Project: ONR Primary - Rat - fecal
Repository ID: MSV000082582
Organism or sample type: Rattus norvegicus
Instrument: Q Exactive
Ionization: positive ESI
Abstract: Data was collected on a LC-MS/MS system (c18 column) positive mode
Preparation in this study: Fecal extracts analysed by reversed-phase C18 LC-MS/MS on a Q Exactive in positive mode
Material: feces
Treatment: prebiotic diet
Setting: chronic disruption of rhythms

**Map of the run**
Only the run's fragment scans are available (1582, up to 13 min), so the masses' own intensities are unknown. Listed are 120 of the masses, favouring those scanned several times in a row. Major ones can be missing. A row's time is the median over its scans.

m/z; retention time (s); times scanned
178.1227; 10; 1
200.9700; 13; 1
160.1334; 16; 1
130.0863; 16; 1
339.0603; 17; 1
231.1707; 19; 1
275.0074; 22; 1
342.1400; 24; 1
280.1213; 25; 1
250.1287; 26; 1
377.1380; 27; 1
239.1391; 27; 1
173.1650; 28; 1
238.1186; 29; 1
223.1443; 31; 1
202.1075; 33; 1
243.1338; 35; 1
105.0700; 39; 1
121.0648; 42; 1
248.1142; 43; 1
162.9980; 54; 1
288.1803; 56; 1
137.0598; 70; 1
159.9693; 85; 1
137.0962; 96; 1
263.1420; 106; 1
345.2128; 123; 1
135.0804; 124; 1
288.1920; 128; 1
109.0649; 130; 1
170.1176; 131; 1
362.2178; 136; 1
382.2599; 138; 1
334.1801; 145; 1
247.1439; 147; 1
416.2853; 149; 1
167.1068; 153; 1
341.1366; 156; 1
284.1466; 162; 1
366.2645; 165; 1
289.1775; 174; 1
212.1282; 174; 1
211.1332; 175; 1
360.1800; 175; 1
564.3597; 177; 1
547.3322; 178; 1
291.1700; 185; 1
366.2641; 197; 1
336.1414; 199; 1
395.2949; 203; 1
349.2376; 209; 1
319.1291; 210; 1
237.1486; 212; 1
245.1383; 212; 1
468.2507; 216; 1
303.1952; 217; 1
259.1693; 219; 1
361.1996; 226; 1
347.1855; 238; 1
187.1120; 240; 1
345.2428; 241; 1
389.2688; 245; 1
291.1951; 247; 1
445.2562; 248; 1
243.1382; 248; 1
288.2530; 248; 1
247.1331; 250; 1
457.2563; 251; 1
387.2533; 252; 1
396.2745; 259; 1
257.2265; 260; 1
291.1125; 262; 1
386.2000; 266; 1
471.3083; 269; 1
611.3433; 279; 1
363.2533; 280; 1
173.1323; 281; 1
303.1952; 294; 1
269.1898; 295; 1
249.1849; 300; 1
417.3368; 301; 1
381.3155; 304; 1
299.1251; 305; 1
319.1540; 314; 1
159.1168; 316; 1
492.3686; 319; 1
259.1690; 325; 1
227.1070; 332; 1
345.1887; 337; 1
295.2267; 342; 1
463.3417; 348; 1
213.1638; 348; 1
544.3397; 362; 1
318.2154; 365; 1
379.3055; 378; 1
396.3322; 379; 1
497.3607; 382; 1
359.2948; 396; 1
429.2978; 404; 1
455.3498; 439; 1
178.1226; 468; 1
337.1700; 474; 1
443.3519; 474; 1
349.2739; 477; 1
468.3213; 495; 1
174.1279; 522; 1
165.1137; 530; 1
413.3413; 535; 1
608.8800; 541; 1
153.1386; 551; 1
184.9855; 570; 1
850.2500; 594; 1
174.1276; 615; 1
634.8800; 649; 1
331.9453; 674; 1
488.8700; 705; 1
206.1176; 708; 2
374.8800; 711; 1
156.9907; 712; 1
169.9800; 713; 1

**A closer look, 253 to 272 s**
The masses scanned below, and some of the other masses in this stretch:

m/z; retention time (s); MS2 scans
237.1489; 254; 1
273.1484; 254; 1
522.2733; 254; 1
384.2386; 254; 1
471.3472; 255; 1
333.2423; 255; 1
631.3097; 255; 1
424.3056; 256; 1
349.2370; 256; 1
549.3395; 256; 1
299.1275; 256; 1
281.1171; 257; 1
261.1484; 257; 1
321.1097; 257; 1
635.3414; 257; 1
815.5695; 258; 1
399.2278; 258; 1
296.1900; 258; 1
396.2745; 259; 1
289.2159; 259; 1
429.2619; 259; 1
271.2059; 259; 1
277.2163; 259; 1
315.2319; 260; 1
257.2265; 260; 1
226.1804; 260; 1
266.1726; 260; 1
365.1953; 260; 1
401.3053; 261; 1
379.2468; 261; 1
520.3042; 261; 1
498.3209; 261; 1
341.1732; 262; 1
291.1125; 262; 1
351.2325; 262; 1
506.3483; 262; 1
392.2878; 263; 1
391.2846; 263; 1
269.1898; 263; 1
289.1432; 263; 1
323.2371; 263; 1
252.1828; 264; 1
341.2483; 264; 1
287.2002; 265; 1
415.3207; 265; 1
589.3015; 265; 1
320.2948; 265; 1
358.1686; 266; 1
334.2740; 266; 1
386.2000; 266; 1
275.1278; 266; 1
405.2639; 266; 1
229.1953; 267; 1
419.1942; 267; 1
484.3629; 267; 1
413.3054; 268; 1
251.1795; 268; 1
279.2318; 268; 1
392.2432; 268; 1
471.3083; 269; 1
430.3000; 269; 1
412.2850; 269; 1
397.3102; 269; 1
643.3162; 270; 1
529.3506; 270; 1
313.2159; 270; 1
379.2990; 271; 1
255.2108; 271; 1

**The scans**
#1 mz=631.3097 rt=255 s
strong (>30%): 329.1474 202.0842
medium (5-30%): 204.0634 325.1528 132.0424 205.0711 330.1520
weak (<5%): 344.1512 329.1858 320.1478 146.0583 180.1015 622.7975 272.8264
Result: Best ion formula, uncertain: C33H44N4NaO7+. (p = 0.51).
Candidates for C33H44N4O7 [M+Na]+, with the chance of each:
  CCC1=C(C)C(Cc2[nH]c(Cc3[nH]c(CC4NC(=O)C(C)=C4CCO)c(C)c3CCC(=O)O)c(CCC(=O)O)c2C)NC1=O (0.25)
  not listed (0.75)
Fragment ions:
  344.1512 C19H22NO5+
  329.1858 C19H25N2O3+
  325.1528 C17H22N2NaO3+
  320.1478 C15H23NNaO5+
  205.0711 C8H13O6+
  204.0634 C9H11NNaO3+
  202.0842 C10H13NNaO2+
  132.0424 C6H7NNaO+

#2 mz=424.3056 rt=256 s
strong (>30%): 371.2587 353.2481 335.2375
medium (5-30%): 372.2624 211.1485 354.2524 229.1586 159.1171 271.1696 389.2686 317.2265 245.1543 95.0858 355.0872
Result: [M+NH4]+ of C24H38O5; probably 3-Dehydrocholic acid, CC(CCC(=O)O)C1CCC2C3C(O)CC4CC(=O)CCC4(C)C3CC(O)C12C or a near isomer. (p = 0.86). Likely class: Steroids and steroid derivatives.
Candidates for C24H38O5 [M+NH4]+, with the chance of each:
  3-Dehydrocholic acid, CC(CCC(=O)O)C1CCC2C3C(O)CC4CC(=O)CCC4(C)C3CC(O)C12C (0.38)
  not listed (0.62)
Fragment ions:
  389.2686 C24H37O4+ (H2O + NH3 lost)
  371.2587 C24H35O3+ (2 H2O + NH3 lost)
  353.2481 C24H33O2+
  335.2375 C24H31O+
  229.1586 C16H21O+
  211.1485 C16H19+
  159.1171 C12H15+
  95.0858 C7H11+

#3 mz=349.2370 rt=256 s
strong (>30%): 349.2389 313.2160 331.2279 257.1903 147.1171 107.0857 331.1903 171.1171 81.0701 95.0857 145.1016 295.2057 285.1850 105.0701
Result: Level 3: related to the [M+H]+ ion of Alfaxalone, CC(=O)C1CCC2C3CCC4CC(O)CCC4(C)C3C(=O)CC12C, with +O (+15.9949 Da). Ion C21H33O4+, neutral C21H32O4. The link is tentative.
Fragment ions:
  349.2389 precursor
  331.2279 C21H31O3+ (H2O lost)
  313.2160 C21H29O2+ (2 H2O lost)
  295.2057 C21H27O+ (3 H2O lost)
  171.1171 C13H15+
  147.1171 C11H15+
  145.1016 C11H13+
  107.0857 C8H11+
  105.0701 C8H9+
  95.0857 C7H11+
  81.0701 C6H9+

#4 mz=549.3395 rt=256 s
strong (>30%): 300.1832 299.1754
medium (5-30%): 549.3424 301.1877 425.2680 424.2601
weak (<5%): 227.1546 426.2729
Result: No confident formula. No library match.

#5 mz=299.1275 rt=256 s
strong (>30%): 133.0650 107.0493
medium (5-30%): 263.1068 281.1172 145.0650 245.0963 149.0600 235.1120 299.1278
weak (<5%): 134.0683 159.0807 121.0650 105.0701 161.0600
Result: [M+H]+ of Enterolactone (C18H18O4); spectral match. C(c1cccc(O)c1)C1COC(=O)C1Cc1cccc(O)c1. (Lignans, neolignans and related compounds / Furanoid lignans).
Fragment ions:
  299.1278 precursor
  281.1172 C18H17O3+ (H2O lost)
  263.1068 C18H15O2+ (2 H2O lost)
  245.0963 C18H13O+ (3 H2O lost)
  235.1120 C17H15O+ (CH2O2 + H2O lost)
  161.0600 C10H9O2+
  159.0807 C11H11O+
  149.0600 C9H9O2+
  145.0650 C10H9O+
  133.0650 C9H9O+
  121.0650 C8H9O+
  107.0493 C7H7O+ (piece *Cc1cccc(O)c1)
  105.0701 C8H9+

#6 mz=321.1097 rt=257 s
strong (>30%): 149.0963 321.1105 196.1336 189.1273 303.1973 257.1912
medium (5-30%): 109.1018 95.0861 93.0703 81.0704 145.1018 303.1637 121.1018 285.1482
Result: Elutes with scan 5, and the two masses fit one molecule, C18H18O4, as [M+H]+ there and [M+Na]+ here. The ion is then C18H18NaO4+.
Candidates for C18H18O4 [M+Na]+, with the chance of each:
  metochalcone, COc1ccc(C=CC(=O)c2ccc(OC)cc2OC)cc1 (0.21)
  5,7-dimethoxy-8-methyl-2-phenyl-2,3-dihydrochromen-4-one, COc1cc(OC)c2c(c1C)OC(c1ccccc1)CC2=O (0.03)
  not listed (0.76)
Fragment ions:
  321.1105 precursor
  149.0963 C10H13O+
  145.1018 C11H13+
  121.1018 C9H13+
  109.1018 C8H13+
  95.0861 C7H11+
  93.0703 C7H9+
  81.0704 C6H9+

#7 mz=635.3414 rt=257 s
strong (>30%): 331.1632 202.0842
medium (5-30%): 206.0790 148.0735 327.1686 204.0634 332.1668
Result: Candidate ion formulas, none certain: C33H48N4NaO7+, score 0.13. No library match.

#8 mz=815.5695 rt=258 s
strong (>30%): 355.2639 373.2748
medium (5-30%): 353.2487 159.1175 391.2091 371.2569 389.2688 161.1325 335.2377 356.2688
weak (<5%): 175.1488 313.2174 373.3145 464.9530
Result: Low-mass fragments fit 161.1325 C12H17+, 159.1175 C12H15+. No confident formula. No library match.

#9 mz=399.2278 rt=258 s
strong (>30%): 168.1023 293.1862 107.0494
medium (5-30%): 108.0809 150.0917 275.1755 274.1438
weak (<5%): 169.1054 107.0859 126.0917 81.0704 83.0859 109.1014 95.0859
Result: C23H31N2O4+; most likely C23H30N2O4 as [M+H]+. No structure assigned. (p = 0.84).
Fragment ions:
  293.1862 C16H25N2O3+
  275.1755 C16H23N2O2+
  274.1438 C16H20NO3+
  168.1023 C9H14NO2+
  150.0917 C9H12NO+
  108.0809 C7H10N+
  107.0859 C8H11+
  107.0494 C7H7O+

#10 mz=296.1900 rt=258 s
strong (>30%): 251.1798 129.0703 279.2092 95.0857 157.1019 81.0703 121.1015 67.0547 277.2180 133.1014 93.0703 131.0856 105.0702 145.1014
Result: Low-mass fragments fit 145.1014 C11H13+, 133.1014 C10H13+, 131.0856 C10H11+, 121.1015 C9H13+, 105.0702 C8H9+, 95.0857 C7H11+, 93.0703 C7H9+, 81.0703 C6H9+, 67.0547 C5H7+. No confident formula. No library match.

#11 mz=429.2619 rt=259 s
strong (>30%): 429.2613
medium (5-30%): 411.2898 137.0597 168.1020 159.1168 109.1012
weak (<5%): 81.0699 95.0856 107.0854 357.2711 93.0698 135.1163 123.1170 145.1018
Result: Elutes with scan 2, and the two masses fit one molecule, C24H38O5, as [M+NH4]+ there and [M+Na]+ here. So this ion is probably C24H38NaO5+.
Candidates for C24H38O5 [M+Na]+, with the chance of each:
  3beta,7alpha,12alpha-Trihydroxychol-5-en-24-oic Acid, CC(CCC(=O)O)C1CCC2C3C(O)C=C4CC(O)CCC4(C)C3CC(O)C12C (0.13)
  not listed (0.87)
Fragment ions:
  429.2613 precursor
  159.1168 C12H15+
  145.1018 C11H13+
  137.0597 C8H9O2+
  135.1163 C10H15+
  123.1170 C9H15+
  109.1012 C8H13+
  107.0854 C8H11+
  95.0856 C7H11+
  93.0698 C7H9+
  81.0699 C6H9+

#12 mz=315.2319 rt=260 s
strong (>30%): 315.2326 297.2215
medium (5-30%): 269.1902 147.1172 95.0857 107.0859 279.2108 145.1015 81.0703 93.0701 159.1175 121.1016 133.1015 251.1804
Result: Tentatively Alfaxalone, CC(=O)C1CCC2C3CCC4CC(O)CCC4(C)C3C(=O)CC12C (C21H32O3, [M+H-H2O]+). (p = 0.51).
Candidates, with the chance of each:
  Alfaxalone, CC(=O)C1CCC2C3CCC4CC(O)CCC4(C)C3C(=O)CC12C as [M+H-H2O]+ (0.51)
  16-Dehydropregnenolone, CC(=O)C1=CCC2C3CC=C4CC(O)CCC4(C)C3CCC12C as [M+H]+ (0.10)
  CC(=O)C1=CC(O)C2C3CCC4CC(O)CCC4(C)C3CCC12C as [M+H-H2O]+ (0.09)
  CC(=O)C12OC1CC1C3CCC4CC(O)CCC4(C)C3CCC12C as [M+H-H2O]+ (0.07)
  not listed (0.23)
Fragment ions:
  315.2326 precursor
  297.2215 C21H29O+ (H2O lost)
  279.2108 C21H27+ (2 H2O lost)
  269.1902 C19H25O+ (C2H6O lost)
  251.1804 C19H23+
  159.1175 C12H15+
  147.1172 C11H15+
  145.1015 C11H13+
  133.1015 C10H13+
  121.1016 C9H13+
  107.0859 C8H11+
  95.0857 C7H11+
  93.0701 C7H9+
  81.0703 C6H9+

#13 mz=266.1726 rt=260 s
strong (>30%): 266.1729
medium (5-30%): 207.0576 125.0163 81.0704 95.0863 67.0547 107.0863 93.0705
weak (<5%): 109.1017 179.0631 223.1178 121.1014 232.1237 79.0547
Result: Best ion formula, uncertain: C13H25NNaO3+. Another ion of the same compound would help confirm this. (p = 0.83).
Fragment ions:
  266.1729 precursor
  121.1014 C9H13+
  109.1017 C8H13+
  107.0863 C8H11+
  95.0863 C7H11+
  93.0705 C7H9+
  81.0704 C6H9+
  79.0547 C6H7+
  67.0547 C5H7+

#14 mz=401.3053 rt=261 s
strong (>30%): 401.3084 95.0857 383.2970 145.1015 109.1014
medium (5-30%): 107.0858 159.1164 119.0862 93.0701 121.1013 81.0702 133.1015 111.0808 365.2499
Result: C26H41O3+; most likely C26H40O3 as [M+H]+. No structure assigned. (p = 0.85).
Candidates for C26H40O3 [M+H]+, with the chance of each:
  Inecalcitol, CC(CC#CC(C)(C)O)C1CCC2C(=CC=C3CC(O)CC(O)C3)CCCC21C (0.41)
  C=C1C(=CC=C2CCCC3(C)C2CCC3C(C)CCCC(C)=O)CC(O)CC1O (0.15)
  CC(=O)CCCC(C)C1CCC2C3=CC=C4CC(O)CC(O)C4(C)C3CCC21C (0.10)
  C=C1C(=CC=CC2CCCC(C(C)CC#CC(C)(C)O)C2(C)C)CC(O)CC1O (0.04)
  C=C1C(=CC=C2CCCC3(C)C(=CCCCC(C)(C)O)CCC23)CC(O)CC1O (0.04)
  not listed (0.26)
Fragment ions:
  401.3084 precursor
  159.1164 C12H15+
  145.1015 C11H13+
  133.1015 C10H13+
  121.1013 C9H13+
  119.0862 C9H11+
  111.0808 C7H11O+
  109.1014 C8H13+
  107.0858 C8H11+
  95.0857 C7H11+
  93.0701 C7H9+
  81.0702 C6H9+

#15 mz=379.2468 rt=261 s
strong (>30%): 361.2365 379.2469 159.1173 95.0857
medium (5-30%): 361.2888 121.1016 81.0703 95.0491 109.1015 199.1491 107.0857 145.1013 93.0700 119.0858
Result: Best ion formula, uncertain: C22H35O5+. (p = 0.53).
Fragment ions:
  379.2469 precursor
  199.1491 C15H19+
  159.1173 C12H15+
  145.1013 C11H13+
  121.1016 C9H13+
  119.0858 C9H11+
  109.1015 C8H13+
  107.0857 C8H11+
  95.0857 C7H11+
  95.0491 C6H7O+
  93.0700 C7H9+
  81.0703 C6H9+

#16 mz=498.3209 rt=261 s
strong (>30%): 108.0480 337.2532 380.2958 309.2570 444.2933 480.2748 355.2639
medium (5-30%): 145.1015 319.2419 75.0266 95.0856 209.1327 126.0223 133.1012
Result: Low-mass fragments fit 145.1015 C11H13+, 133.1012 C10H13+, 95.0856 C7H11+. No confident formula. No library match.

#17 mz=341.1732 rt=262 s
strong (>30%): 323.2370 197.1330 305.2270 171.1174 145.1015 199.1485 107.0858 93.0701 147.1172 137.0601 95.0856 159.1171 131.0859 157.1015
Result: Best ion formula, uncertain: C19H26NaO4+. Another ion of the same compound would help confirm this. (p = 0.58).
Fragment ions:
  199.1485 C15H19+
  197.1330 C15H17+
  171.1174 C13H15+
  159.1171 C12H15+
  157.1015 C12H13+
  147.1172 C11H15+
  145.1015 C11H13+
  137.0601 C8H9O2+
  131.0859 C10H11+
  107.0858 C8H11+
  95.0856 C7H11+
  93.0701 C7H9+

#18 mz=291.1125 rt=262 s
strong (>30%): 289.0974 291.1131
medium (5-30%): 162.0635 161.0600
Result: Best ion formula, uncertain: C18H15N2O2+. This scan alone may not settle the call.

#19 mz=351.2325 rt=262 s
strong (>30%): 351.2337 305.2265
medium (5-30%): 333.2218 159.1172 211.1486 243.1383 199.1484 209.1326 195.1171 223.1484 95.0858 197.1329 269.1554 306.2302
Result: The ion is C24H31O2+. (p = 1.00). Likely class: Steroids and steroid derivatives.
Fragment ions:
  351.2337 precursor
  333.2218 C24H29O+ (H2O lost)
  305.2265 C23H29+ (CH2O2 lost)
  243.1383 C16H19O2+
  223.1484 C17H19+
  211.1486 C16H19+
  209.1326 C16H17+
  199.1484 C15H19+
  197.1329 C15H17+
  195.1171 C15H15+
  159.1172 C12H15+
  95.0858 C7H11+

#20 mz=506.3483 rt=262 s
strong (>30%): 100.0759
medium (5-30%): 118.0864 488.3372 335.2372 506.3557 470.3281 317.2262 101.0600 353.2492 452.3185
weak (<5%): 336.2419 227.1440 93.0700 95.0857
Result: C29H48NO6+; most likely C29H47NO6 as [M+H]+. No structure assigned. (p = 0.93). Likely class: Steroids and steroid derivatives.
Fragment ions:
  488.3372 C29H46NO5+ (H2O lost)
  470.3281 C29H44NO4+ (2 H2O lost)
  452.3185 C29H42NO3+ (3 H2O lost)
  118.0864 C5H12NO2+
  101.0600 C5H9O2+
  100.0759 C5H10NO+

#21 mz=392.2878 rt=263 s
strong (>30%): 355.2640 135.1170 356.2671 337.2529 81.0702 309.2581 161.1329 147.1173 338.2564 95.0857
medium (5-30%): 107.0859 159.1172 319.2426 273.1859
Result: [M+H]+ of C24H38O4; probably 12-Ketolithocholic acid, CC(CCC(=O)O)C1CCC2C3CCC4CC(O)CCC4(C)C3CC(=O)C12C or a near isomer. (p = 0.78) Likely class: Steroids and steroid derivatives. What was isolated is the M+1 isotope of that ion.

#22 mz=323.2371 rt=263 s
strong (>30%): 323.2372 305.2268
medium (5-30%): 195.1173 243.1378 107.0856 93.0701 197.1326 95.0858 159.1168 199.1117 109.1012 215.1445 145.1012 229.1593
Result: Neutral losses: H2O to 305.2268. Low-mass fragments fit 159.1168 C12H15+, 145.1012 C11H13+, 109.1012 C8H13+, 107.0856 C8H11+, 95.0858 C7H11+, 93.0701 C7H9+. No confident formula. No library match.

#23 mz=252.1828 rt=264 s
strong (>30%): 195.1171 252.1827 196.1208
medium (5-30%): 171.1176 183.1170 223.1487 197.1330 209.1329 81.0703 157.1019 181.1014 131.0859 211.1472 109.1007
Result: The ion is C19H23+. What was isolated is the M+1 isotope of that ion. (p = 0.93)

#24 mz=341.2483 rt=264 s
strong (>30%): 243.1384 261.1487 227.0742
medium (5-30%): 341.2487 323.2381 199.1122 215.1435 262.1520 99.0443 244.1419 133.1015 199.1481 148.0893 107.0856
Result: Best ion formula, uncertain: C23H33O2+. This scan alone may not settle the call. (p = 0.76).
Candidates for C23H36O4 [M+H-2H2O]+, with the chance of each:
  Nor-3k, 7a-COOH, CC(CC(=O)O)C1CCC2C3C(O)CC4CC(=O)CCC4(C)C3CCC12C (0.23)
  CC(CC(=O)O)C1CCC2=C3CCC4CC(O)CCC4(C)C3CC(O)C21C (in silico) (0.03)
  not listed (0.74)
Fragment ions:
  341.2487 precursor
  323.2381 C23H31O+ (H2O lost)
  243.1384 C16H19O2+ (C7H14 lost)
  215.1435 C15H19O+
  199.1481 C15H19+
  199.1122 C14H15O+
  133.1015 C10H13+
  107.0856 C8H11+
  99.0443 C5H7O2+

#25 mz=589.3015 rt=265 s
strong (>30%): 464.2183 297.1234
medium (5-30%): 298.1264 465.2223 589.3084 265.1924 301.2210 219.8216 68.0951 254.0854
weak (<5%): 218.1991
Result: C33H41N4O6+; most likely C33H40N4O6 as [M+H]+. No structure assigned. (p = 0.78). Likely class: Tetrapyrroles and derivatives.
Candidates for C33H40N4O6 [M+H]+, with the chance of each:
  C=CC1=C(C)C(C=c2[nH]c(=Cc3[nH]c(CC4NC(=O)C(C)C4CC)c(C)c3CCC(=O)O)c(CCC(=O)O)c2C)=NC1=O (0.44)
  not listed (0.56)
Fragment ions:
  589.3084 precursor
  464.2183 C26H30N3O5+
  297.1234 C17H17N2O3+
  265.1924 C15H25N2O2+

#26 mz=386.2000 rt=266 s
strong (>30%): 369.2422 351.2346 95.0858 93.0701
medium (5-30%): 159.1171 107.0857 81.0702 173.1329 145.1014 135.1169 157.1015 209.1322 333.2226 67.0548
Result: Low-mass fragments fit 173.1329 C13H17+, 159.1171 C12H15+, 157.1015 C12H13+, 145.1014 C11H13+, 135.1169 C10H15+, 107.0857 C8H11+, 95.0858 C7H11+, 93.0701 C7H9+, 81.0702 C6H9+, 67.0548 C5H7+. No confident formula. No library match.

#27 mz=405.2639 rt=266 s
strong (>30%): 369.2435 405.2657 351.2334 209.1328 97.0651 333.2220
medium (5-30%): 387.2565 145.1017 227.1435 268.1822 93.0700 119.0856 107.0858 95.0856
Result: [M+H]+ of C24H36O5; a weak lead is 7alpha,12alpha-dihydroxy-3-oxochol-4-en-24-oate, CC(CCC(=O)O)C1CCC2C3C(O)CC4=CC(=O)CCC4(C)C3CC(O)C12C or something close to it. (p = 0.51). Likely class: Steroids and steroid derivatives.
Candidates for C24H36O5 [M+H]+, with the chance of each:
  7alpha,12alpha-dihydroxy-3-oxochol-4-en-24-oate, CC(CCC(=O)O)C1CCC2C3C(O)CC4=CC(=O)CCC4(C)C3CC(O)C12C (0.36)
  3alpha,12alpha-Dihydroxy-6-oxo-5beta-chol-7-en-24-oic Acid, CC(CCC(=O)O)C1CCC2C3=CC(=O)C4CC(O)CCC4(C)C3CC(O)C21C (0.12)
  not listed (0.52)
Fragment ions:
  405.2657 precursor
  369.2435 C24H33O3+ (2 H2O lost)
  351.2334 C24H31O2+ (3 H2O lost)
  333.2220 C24H29O+
  268.1822 C19H24O+•
  227.1435 C16H19O+
  209.1328 C16H17+
  145.1017 C11H13+
  119.0856 C9H11+
  107.0858 C8H11+
  97.0651 C6H9O+
  95.0856 C7H11+
  93.0700 C7H9+

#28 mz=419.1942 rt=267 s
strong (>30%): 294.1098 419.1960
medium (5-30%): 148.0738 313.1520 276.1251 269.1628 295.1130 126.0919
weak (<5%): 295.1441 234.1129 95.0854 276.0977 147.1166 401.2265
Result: C23H28N2NaO4+; most likely C23H28N2O4 as [M+Na]+. No structure assigned. (p = 0.77).
Fragment ions:
  419.1960 precursor
  313.1520 C16H22N2NaO3+
  294.1098 C16H17NNaO3+
  269.1628 C15H22N2NaO+
  148.0738 C7H11NNaO+
  126.0919 C7H12NO+

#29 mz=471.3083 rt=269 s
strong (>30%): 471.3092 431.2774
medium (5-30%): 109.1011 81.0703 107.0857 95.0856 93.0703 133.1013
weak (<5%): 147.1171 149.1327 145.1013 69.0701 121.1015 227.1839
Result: Best ion formula, uncertain: C27H44NaO5+. (p = 0.50).
Candidates for C27H44O5 [M+Na]+, with the chance of each:
  C=CCC1C(O)C2C(CC(O)C3(C)C(C(C)CCC(=O)O)CCC23)C2(C)CCC(O)CC12 (0.10)
  C=CCOC(=O)CCC(C)C1CCC2C3C(O)CC4CC(O)CCC4(C)C3CC(O)C12C (0.03)
  not listed (0.87)
Fragment ions:
  471.3092 precursor
  431.2774 C24H40NaO5+ (C3H4 lost)
  149.1327 C11H17+
  147.1171 C11H15+
  145.1013 C11H13+
  133.1013 C10H13+
  121.1015 C9H13+
  109.1011 C8H13+
  107.0857 C8H11+
  95.0856 C7H11+
  93.0703 C7H9+
  81.0703 C6H9+
  69.0701 C5H9+

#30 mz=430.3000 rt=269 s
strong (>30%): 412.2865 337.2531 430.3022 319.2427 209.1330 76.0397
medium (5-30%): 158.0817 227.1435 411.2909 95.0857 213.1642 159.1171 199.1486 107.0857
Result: Low-mass fragments fit 159.1171 C12H15+, 158.0817 C7H12NO3+, 107.0857 C8H11+, 95.0857 C7H11+, 76.0397 C2H6NO2+. No confident formula. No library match.

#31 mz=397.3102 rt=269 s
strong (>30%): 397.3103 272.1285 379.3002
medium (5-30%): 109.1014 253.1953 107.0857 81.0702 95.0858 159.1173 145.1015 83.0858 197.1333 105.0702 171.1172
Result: The ion is C27H41O2+. (p = 1.00). Likely class: Steroids and steroid derivatives.
Fragment ions:
  397.3103 precursor
  379.3002 C27H39O+ (H2O lost)
  253.1953 C19H25+
  197.1333 C15H17+
  171.1172 C13H15+
  159.1173 C12H15+
  145.1015 C11H13+
  109.1014 C8H13+
  107.0857 C8H11+
  105.0702 C8H9+
  95.0858 C7H11+
  83.0858 C6H11+
  81.0702 C6H9+

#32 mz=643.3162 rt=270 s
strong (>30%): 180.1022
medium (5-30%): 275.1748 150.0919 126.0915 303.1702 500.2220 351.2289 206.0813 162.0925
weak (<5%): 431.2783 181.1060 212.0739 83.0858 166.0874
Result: C33H47N4O7S+; most likely C33H46N4O7S as [M+H]+. No structure assigned. (p = 0.88). Likely class: Tetrapyrroles and derivatives.
Fragment ions:
  500.2220 C26H34N3O5S+
  431.2783 C30H39S+
  351.2289 C19H31N2O4+
  303.1702 C17H23N2O3+
  212.0739 C10H14NO2S+
  206.0813 C11H12NO3+
  180.1022 C10H14NO2+
  166.0874 C9H12NO2+
  162.0925 C10H12NO+
  150.0919 C9H12NO+
  126.0915 C7H12NO+
  83.0858 C6H11+

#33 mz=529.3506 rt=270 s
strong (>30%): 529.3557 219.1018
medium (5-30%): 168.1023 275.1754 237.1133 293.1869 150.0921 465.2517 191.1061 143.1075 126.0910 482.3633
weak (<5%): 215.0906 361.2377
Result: Low-mass fragments fit 150.0921 C9H12NO+, 143.1075 C8H15O2+. No confident formula. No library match.

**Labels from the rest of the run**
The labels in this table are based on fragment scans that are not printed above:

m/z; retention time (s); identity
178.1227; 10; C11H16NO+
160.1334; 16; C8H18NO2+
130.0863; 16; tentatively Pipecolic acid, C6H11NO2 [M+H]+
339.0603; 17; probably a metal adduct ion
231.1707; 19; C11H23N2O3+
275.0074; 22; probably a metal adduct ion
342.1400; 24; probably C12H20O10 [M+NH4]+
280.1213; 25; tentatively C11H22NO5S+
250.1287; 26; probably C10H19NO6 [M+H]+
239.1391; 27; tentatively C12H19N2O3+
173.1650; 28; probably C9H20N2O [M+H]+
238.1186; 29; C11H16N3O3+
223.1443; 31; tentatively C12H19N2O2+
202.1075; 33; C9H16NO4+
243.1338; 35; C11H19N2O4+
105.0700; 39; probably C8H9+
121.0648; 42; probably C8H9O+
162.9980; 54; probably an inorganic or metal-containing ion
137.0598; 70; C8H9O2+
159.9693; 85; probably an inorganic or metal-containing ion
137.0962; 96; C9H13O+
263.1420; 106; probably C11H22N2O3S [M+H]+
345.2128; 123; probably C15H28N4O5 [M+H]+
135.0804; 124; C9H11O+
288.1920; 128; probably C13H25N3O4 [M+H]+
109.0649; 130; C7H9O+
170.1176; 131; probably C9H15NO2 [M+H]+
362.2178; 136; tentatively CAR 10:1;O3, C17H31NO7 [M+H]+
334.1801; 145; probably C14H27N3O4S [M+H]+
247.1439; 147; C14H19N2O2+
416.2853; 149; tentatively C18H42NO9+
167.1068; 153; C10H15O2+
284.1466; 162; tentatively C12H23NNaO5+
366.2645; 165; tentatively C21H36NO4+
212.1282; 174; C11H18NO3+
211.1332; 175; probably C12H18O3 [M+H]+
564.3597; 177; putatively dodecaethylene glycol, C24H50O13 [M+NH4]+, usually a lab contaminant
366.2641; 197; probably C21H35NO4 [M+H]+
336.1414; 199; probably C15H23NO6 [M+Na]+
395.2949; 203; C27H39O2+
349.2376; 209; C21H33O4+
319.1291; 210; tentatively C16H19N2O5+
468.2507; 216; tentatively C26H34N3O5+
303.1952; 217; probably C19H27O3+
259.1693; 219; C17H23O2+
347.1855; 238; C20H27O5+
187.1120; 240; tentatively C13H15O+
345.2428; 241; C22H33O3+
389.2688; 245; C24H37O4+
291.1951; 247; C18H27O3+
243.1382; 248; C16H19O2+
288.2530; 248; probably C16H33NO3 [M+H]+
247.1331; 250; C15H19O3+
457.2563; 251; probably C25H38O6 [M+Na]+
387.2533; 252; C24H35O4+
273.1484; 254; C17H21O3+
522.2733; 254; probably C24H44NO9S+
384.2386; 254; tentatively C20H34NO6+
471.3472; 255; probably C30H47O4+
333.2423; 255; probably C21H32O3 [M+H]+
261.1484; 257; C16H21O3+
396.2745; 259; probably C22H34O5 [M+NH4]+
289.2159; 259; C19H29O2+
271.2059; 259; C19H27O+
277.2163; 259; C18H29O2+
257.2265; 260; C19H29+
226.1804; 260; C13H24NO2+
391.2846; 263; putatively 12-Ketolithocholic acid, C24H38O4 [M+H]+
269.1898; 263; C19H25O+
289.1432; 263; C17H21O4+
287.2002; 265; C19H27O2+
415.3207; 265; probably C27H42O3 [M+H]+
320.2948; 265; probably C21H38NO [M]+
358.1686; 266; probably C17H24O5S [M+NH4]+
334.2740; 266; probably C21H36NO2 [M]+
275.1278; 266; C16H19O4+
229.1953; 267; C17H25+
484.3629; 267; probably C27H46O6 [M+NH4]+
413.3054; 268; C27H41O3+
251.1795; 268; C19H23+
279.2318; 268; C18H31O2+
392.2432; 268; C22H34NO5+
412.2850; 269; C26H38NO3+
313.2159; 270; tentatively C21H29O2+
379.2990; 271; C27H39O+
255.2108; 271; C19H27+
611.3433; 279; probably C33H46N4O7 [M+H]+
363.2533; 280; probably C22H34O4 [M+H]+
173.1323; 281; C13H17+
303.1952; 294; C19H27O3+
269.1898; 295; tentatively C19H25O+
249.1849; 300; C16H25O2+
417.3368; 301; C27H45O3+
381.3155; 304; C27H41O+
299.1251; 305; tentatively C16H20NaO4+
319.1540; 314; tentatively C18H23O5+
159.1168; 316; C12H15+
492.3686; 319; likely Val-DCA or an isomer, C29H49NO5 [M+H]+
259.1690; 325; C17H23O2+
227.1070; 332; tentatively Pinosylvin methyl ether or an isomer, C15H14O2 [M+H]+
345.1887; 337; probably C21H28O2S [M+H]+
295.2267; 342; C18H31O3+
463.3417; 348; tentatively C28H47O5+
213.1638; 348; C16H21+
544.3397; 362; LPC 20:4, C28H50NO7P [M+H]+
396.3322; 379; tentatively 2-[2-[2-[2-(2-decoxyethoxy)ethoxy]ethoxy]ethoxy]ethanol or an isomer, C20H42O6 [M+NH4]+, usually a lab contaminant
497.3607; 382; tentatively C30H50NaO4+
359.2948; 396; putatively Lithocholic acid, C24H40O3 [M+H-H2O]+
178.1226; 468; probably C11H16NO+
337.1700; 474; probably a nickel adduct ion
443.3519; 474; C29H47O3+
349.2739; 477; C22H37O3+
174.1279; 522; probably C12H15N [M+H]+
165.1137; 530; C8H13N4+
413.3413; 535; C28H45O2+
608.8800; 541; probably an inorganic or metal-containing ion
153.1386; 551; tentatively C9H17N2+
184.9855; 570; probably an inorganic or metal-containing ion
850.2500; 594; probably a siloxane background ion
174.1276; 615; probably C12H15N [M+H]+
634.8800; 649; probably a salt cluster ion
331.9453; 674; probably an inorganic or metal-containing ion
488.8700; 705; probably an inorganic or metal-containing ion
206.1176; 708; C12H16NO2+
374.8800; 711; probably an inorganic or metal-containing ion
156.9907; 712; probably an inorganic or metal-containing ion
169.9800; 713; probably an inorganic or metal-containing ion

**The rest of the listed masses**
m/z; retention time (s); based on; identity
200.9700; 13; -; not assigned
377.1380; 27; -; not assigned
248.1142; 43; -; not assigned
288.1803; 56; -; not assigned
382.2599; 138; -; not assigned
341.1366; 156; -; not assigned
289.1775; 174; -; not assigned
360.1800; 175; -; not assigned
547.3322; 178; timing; probably [M+H]+ of the molecule that gives 564.3597 (putatively dodecaethylene glycol), usually a lab contaminant
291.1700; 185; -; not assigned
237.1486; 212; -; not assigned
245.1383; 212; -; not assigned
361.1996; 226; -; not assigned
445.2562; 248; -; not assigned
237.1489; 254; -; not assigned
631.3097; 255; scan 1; tentatively C33H44N4NaO7+
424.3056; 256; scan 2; likely 3-Dehydrocholic acid or an isomer, C24H38O5 [M+NH4]+
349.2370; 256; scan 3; probably C21H32O4 [M+H]+
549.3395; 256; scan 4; not assigned
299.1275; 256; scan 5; putatively Enterolactone, C18H18O4 [M+H]+
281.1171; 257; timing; probably [M+H-H2O]+ of the molecule that gives 299.1275 (putatively Enterolactone)
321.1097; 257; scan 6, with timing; probably [M+Na]+ of the molecule that gives 299.1275 (putatively Enterolactone)
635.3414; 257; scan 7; not assigned
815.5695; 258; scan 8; not assigned
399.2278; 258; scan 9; probably C23H30N2O4 [M+H]+
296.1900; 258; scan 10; not assigned
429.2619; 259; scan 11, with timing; probably [M+Na]+ of the molecule that gives 424.3056 (likely 3-Dehydrocholic acid or an isomer)
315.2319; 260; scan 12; tentatively Alfaxalone, C21H32O3 [M+H-H2O]+
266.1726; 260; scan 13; tentatively C13H25NNaO3+
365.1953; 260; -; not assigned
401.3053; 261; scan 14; probably C26H40O3 [M+H]+
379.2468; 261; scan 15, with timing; probably [M+H]+ of the molecule that gives 396.2745 (C22H34O5)
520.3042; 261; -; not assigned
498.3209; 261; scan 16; not assigned
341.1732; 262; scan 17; tentatively C19H26NaO4+
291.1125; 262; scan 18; tentatively C18H15N2O2+
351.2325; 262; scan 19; C24H31O2+
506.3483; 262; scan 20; probably C29H47NO6 [M+H]+
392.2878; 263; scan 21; perhaps an isotope peak of C24H39O4+
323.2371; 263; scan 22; not assigned
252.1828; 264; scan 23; perhaps an isotope peak of C19H23+
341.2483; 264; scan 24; tentatively C23H33O2+
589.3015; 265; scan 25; probably C33H40N4O6 [M+H]+
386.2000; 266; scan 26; not assigned
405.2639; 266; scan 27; tentatively 7alpha,12alpha-dihydroxy-3-oxochol-4-en-24-oate or an isomer, C24H36O5 [M+H]+
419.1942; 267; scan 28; probably C23H28N2O4 [M+Na]+
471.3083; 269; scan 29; tentatively C27H44NaO5+
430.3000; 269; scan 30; not assigned
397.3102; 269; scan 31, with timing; probably [M+H-H2O]+ of the molecule that gives 415.3207 (C27H42O3)
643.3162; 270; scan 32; probably C33H46N4O7S [M+H]+
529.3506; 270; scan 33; not assigned
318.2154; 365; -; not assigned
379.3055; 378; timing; probably [M+H]+ of the molecule that gives 396.3322 (C20H42O6), usually a lab contaminant
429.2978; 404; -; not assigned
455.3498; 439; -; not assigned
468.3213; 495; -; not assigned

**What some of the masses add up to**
- At 177 s, 2 masses probably come from one molecule, putatively dodecaethylene glycol (C24H50O13), usually a lab contaminant: 564.3597 [M+NH4]+ and 547.3322 [M+H]+.
- At 256 s, 2 masses probably come from one molecule, likely 3-Dehydrocholic acid or an isomer (C24H38O5): 424.3056 [M+NH4]+ and 429.2619 [M+Na]+.
- At 256 s, 3 masses probably come from one molecule, putatively Enterolactone (C18H18O4): 299.1275 [M+H]+, 321.1097 [M+Na]+ and 281.1171 [M+H-H2O]+.
- At 259 s, 2 masses probably come from one molecule, C22H34O5: 396.2745 [M+NH4]+ and 379.2468 [M+H]+.
- At 265 s, 2 masses probably come from one molecule, C27H42O3: 415.3207 [M+H]+ and 397.3102 [M+H-H2O]+.
- At 379 s, 2 masses probably come from one molecule, tentatively 2-[2-[2-[2-(2-decoxyethoxy)ethoxy]ethoxy]ethoxy]ethanol or an isomer (C20H42O6), usually a lab contaminant: 396.3322 [M+NH4]+ and 379.3055 [M+H]+.